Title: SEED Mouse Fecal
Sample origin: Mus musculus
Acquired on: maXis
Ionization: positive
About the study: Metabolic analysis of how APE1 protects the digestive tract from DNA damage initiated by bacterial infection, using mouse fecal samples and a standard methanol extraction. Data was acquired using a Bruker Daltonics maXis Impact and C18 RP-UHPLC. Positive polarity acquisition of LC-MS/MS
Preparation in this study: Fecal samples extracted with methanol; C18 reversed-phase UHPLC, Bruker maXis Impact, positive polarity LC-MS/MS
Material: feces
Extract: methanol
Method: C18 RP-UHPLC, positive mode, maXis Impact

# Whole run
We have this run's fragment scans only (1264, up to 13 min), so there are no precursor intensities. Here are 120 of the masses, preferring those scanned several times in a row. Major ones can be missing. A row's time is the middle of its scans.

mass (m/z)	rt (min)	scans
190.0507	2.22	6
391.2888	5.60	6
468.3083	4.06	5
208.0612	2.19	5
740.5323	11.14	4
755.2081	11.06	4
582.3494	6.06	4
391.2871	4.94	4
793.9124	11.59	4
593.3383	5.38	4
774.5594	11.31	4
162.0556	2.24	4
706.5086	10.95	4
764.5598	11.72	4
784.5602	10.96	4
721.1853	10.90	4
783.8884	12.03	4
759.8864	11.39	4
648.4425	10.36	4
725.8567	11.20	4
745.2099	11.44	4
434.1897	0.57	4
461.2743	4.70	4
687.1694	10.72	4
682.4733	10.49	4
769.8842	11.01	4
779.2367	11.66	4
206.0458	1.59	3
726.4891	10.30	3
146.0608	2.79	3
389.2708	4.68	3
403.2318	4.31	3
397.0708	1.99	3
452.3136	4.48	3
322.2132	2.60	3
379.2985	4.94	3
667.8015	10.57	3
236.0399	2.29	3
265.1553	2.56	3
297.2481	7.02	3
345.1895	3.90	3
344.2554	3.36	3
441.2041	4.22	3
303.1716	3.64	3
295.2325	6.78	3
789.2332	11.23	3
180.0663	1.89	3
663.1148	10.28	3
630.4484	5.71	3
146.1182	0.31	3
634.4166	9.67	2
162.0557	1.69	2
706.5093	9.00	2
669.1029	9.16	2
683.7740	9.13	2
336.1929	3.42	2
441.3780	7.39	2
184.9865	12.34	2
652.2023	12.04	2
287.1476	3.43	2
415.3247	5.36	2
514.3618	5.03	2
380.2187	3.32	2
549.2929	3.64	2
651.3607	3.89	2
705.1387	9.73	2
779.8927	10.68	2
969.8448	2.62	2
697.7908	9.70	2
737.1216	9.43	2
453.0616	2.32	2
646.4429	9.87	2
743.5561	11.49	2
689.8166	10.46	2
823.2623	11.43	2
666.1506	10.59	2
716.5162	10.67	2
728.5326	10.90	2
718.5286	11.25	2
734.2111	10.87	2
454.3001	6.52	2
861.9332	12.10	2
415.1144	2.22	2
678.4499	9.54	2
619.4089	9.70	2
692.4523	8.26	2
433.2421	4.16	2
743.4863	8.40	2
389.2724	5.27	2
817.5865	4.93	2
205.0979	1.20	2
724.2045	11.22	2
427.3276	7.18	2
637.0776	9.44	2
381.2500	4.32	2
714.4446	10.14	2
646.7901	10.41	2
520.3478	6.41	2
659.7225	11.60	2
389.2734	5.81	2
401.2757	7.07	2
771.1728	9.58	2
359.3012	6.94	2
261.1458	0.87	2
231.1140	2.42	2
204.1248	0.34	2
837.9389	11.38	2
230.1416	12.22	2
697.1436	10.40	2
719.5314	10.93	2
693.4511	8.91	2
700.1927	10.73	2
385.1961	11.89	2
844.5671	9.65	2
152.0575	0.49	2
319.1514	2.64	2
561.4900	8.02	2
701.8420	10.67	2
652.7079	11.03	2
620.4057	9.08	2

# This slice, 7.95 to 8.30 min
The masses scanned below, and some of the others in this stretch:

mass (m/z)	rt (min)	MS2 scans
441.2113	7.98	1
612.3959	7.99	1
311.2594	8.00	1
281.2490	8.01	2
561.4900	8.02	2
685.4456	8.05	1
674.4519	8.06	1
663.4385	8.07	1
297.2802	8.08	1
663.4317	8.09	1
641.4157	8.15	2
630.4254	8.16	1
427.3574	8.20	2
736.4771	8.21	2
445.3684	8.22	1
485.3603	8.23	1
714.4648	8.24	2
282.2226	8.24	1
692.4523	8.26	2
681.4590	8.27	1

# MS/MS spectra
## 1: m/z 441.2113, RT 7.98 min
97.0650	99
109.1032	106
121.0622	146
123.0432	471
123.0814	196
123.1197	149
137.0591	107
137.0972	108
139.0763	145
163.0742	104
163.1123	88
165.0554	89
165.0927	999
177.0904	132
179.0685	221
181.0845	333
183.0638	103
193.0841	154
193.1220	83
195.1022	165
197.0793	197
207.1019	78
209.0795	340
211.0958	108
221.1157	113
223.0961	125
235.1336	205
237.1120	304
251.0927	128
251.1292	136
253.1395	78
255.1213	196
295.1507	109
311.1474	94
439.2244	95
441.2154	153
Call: Fragments with one fitting formula: 137.0972 C9H13O+, 123.0814 C8H11O+. Formula candidates: C20H34NaO9+ 0.15.

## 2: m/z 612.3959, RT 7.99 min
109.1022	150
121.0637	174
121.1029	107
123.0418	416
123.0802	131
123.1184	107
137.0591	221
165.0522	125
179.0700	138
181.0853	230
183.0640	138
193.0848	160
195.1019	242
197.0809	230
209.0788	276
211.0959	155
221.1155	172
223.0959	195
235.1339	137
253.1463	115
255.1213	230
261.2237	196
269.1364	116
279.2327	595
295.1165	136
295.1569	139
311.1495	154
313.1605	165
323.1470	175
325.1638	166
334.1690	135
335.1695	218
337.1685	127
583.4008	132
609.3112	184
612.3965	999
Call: Fragments with one fitting formula: 123.1184 C9H15+, 121.1029 C9H13+, 109.1022 C8H13+.

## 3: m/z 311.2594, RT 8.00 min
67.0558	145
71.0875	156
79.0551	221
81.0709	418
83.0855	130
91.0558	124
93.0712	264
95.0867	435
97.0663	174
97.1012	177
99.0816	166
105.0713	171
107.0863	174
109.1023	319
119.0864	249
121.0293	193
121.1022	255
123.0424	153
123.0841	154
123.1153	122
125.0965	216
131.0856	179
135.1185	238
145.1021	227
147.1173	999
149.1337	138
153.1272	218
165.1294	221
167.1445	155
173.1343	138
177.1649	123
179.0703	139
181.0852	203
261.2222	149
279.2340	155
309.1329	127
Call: A weak lead: FA 18:2;O methyl ester, C19H34O3, [M+H]+.
Peak assignments: 79.0551: C6H7+ | 81.0709: C6H9+ | 83.0855: C6H11+ | 91.0558: C7H7+ | 93.0712: C7H9+ | 95.0867: C7H11+ | 97.0663: C6H9O+ | 97.1012: C7H13+ | 99.0816: C6H11O+ | 105.0713: C8H9+ | 107.0863: C8H11+ | 109.1023: C8H13+ | 119.0864: C9H11+ | 121.1022: C9H13+ (loss of C10H22O3) | 125.0965: C8H13O+ (loss of C11H22O2) | 131.0856: C10H11+ | 135.1185: C10H15+ (loss of C9H20O3) | 145.1021: C11H13+ | 147.1173: C11H15+ | 149.1337: C11H17+ (loss of C8H18O3) | 165.1294: C11H17O+ (loss of C8H18O2) | 167.1445: C11H19O+ (loss of C8H16O2) | 177.1649: C13H21+ (loss of C6H14O3) | 261.2222: C18H29O+ | 279.2340: C18H31O2+ (loss of CH4O)

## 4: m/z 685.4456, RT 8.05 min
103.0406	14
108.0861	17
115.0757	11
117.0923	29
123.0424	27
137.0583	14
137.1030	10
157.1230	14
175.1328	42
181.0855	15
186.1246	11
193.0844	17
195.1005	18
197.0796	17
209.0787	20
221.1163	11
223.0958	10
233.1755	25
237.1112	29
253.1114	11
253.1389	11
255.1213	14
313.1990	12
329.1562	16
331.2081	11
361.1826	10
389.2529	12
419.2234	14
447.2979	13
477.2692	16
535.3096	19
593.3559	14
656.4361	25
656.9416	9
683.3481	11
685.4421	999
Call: Fragments with one fitting formula: 117.0923 C6H13O2+, 103.0406 C4H7O3+.

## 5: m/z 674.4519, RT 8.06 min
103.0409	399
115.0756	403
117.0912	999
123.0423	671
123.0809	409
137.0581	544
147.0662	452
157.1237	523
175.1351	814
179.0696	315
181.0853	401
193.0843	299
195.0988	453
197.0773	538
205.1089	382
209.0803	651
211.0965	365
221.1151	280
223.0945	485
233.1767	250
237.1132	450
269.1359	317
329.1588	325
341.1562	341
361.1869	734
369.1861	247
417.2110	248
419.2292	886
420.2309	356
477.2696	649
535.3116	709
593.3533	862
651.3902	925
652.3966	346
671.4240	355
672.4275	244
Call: Fragments with one fitting formula: 157.1237 C9H17O2+.

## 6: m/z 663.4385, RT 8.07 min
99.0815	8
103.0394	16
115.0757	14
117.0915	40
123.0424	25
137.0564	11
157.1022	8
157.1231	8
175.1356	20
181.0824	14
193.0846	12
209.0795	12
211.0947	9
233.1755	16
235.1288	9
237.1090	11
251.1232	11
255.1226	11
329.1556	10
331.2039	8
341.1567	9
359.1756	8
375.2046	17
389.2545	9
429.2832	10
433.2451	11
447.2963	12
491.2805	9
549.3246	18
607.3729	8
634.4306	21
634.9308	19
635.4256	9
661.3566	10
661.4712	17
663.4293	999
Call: Fragments with one fitting formula: 157.1022 C12H13+, 103.0394 C4H7O3+, 99.0815 C6H11O+.

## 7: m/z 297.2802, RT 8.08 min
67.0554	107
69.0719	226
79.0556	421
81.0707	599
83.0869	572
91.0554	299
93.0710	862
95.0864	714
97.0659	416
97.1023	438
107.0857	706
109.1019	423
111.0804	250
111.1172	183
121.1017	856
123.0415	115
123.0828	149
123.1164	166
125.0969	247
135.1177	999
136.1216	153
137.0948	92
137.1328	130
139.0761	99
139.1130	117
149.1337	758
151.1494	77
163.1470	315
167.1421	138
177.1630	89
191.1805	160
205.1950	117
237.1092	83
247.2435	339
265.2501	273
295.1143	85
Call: C19H37O2+; most likely C19H36O2 as [M+H]+. No structure assigned. Likely class: Fatty Acyls.
Peak assignments: 67.0554: C5H7+ | 79.0556: C6H7+ | 81.0707: C6H9+ | 83.0869: C6H11+ | 91.0554: C7H7+ | 93.0710: C7H9+ | 95.0864: C7H11+ | 97.0659: C6H9O+ | 97.1023: C7H13+ | 107.0857: C8H11+ | 109.1019: C8H13+ (loss of C11H24O2) | 111.0804: C7H11O+ (loss of C12H26O) | 111.1172: C8H15+ (loss of C11H22O2) | 121.1017: C9H13+ | 125.0969: C8H13O+ (loss of C11H24O) | 135.1177: C10H15+ | 137.1328: C10H17+ (loss of C9H20O2) | 139.1130: C9H15O+ (loss of C10H22O) | 149.1337: C11H17+ | 151.1494: C11H19+ (loss of C8H18O2) | 247.2435: C18H31+

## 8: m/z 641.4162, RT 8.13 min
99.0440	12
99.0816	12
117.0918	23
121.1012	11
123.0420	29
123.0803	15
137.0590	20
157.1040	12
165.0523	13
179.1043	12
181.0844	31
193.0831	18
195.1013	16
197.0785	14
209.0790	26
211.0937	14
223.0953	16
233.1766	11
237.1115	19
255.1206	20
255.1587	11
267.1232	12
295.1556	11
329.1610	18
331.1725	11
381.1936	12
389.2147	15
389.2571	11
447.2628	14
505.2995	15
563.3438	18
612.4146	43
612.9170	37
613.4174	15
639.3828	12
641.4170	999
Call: Fragments with one fitting formula: 121.1012 C9H13+, 99.0816 C6H11O+.

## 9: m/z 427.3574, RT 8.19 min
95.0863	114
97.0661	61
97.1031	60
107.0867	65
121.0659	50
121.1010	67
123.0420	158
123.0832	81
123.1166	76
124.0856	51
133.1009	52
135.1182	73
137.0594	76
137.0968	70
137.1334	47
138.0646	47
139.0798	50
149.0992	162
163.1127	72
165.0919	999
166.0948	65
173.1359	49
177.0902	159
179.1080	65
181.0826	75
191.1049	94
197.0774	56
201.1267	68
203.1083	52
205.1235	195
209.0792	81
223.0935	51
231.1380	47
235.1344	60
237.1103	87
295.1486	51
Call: Best ion formula, uncertain: C29H47O2+.
Peak assignments: 95.0863: C7H11+ | 97.0661: C6H9O+ | 107.0867: C8H11+ | 121.0659: C8H9O+ | 135.1182: C10H15+ | 137.0968: C9H13O+ | 137.1334: C10H17+ | 163.1127: C11H15O+ | 165.0919: C10H13O2+ | 179.1080: C11H15O2+ | 203.1083: C13H15O2+ | 205.1235: C13H17O2+

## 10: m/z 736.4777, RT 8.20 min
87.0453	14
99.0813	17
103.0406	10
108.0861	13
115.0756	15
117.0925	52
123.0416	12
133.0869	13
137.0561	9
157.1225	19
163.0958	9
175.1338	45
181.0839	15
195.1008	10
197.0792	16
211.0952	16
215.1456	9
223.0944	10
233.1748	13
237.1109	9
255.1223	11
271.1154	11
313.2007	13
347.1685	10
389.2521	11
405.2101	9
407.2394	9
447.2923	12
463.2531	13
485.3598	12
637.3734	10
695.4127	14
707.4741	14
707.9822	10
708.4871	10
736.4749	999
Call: Mass differences fit CO to 708.4871. Fragments with one fitting formula: 117.0925 C6H13O2+, 103.0406 C4H7O3+, 99.0813 C6H11O+, 87.0453 C4H7O2+.

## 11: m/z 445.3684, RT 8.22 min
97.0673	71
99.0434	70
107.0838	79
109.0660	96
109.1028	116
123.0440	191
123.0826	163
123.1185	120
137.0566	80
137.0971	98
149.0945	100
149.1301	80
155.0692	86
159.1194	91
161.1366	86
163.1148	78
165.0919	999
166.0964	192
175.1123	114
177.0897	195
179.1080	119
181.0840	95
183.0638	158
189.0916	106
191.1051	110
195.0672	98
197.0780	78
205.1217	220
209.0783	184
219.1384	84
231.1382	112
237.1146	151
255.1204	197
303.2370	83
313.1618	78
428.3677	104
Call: Composition C29H49O3+; not identified further. A better scan would help confirm this.
Peak assignments: 109.0660: C7H9O+ | 109.1028: C8H13+ | 123.0440: C7H7O2+ | 123.1185: C9H15+ | 137.0971: C9H13O+ | 165.0919: C10H13O2+ | 175.1123: C12H15O+ | 179.1080: C11H15O2+ | 189.0916: C12H13O2+ | 219.1384: C14H19O2+ | 231.1382: C15H19O2+ | 428.3677: C29H48O2+•

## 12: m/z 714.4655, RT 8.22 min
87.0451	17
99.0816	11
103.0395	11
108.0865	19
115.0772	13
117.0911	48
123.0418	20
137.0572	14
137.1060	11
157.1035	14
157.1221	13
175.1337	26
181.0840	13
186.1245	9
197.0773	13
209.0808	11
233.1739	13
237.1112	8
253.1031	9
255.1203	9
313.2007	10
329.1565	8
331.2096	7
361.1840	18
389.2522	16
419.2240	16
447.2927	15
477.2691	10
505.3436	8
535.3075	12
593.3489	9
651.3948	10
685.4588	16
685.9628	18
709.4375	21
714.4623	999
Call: Fragments with one fitting formula: 103.0395 C4H7O3+, 99.0816 C6H11O+, 87.0451 C4H7O2+.

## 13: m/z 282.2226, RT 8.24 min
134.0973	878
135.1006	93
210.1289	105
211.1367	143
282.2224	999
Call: [M+H]+ of C20H27N; best candidate, uncertain: N-phenyl-4-(2,4,4-trimethylpentan-2-yl)aniline, CC(C)(C)CC(C)(C)c1ccc(Nc2ccccc2)cc1.
Peak assignments: 134.0973: C9H12N+ (loss of C11H16) | 210.1289: C15H16N+ (loss of C5H12) | 211.1367: C15H17N+• | 282.2224: C20H28N+ precursor
Candidates for C20H27N [M+H]+, with the chance of each: N-phenyl-4-(2,4,4-trimethylpentan-2-yl)aniline, CC(C)(C)CC(C)(C)c1ccc(Nc2ccccc2)cc1 (0.58) | DBDPA, CC(C)(C)c1ccc(Nc2ccc(C(C)(C)C)cc2)cc1 (0.10) | 4-(2-methylheptan-2-yl)-N-phenylaniline, CCCCCC(C)(C)c1ccc(Nc2ccccc2)cc1 (0.06) | not listed (0.26)

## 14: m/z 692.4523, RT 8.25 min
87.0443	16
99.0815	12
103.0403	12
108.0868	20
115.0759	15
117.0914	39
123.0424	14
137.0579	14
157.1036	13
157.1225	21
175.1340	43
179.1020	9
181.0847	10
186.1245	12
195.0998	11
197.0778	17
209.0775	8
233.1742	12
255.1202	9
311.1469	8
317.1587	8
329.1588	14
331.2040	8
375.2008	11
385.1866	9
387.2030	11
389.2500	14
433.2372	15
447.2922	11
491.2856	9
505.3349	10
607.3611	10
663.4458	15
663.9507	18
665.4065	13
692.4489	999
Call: Fragments with one fitting formula: 103.0403 C4H7O3+, 99.0815 C6H11O+, 87.0443 C4H7O2+.

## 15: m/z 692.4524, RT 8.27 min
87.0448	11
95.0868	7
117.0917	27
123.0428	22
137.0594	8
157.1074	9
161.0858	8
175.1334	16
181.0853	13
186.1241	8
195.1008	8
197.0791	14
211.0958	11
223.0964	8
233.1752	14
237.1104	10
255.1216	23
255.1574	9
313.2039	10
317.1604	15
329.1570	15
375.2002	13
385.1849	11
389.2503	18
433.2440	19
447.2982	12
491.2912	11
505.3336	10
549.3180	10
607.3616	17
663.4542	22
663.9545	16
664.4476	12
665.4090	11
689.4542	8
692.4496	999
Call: Fragments with one fitting formula: 95.0868 C7H11+, 87.0448 C4H7O2+.

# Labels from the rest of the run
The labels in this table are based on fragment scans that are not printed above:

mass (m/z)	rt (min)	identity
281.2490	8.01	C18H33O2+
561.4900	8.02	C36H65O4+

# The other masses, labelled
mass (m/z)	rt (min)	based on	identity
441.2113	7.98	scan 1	unknown
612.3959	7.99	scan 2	unknown
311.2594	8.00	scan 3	tentatively FA 18:2;O methyl ester, C19H34O3 [M+H]+
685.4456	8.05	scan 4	unknown
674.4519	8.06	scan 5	unknown
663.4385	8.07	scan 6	unknown
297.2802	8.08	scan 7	probably C19H36O2 [M+H]+
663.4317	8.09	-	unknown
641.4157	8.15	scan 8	unknown
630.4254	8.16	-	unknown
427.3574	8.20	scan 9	tentatively C29H47O2+
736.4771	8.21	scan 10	unknown
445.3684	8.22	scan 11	probably C29H49O3+
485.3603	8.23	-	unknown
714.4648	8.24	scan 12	unknown
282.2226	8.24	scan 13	tentatively N-phenyl-4-(2,4,4-trimethylpentan-2-yl)aniline, C20H27N [M+H]+, usually a lab contaminant
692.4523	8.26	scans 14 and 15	unknown
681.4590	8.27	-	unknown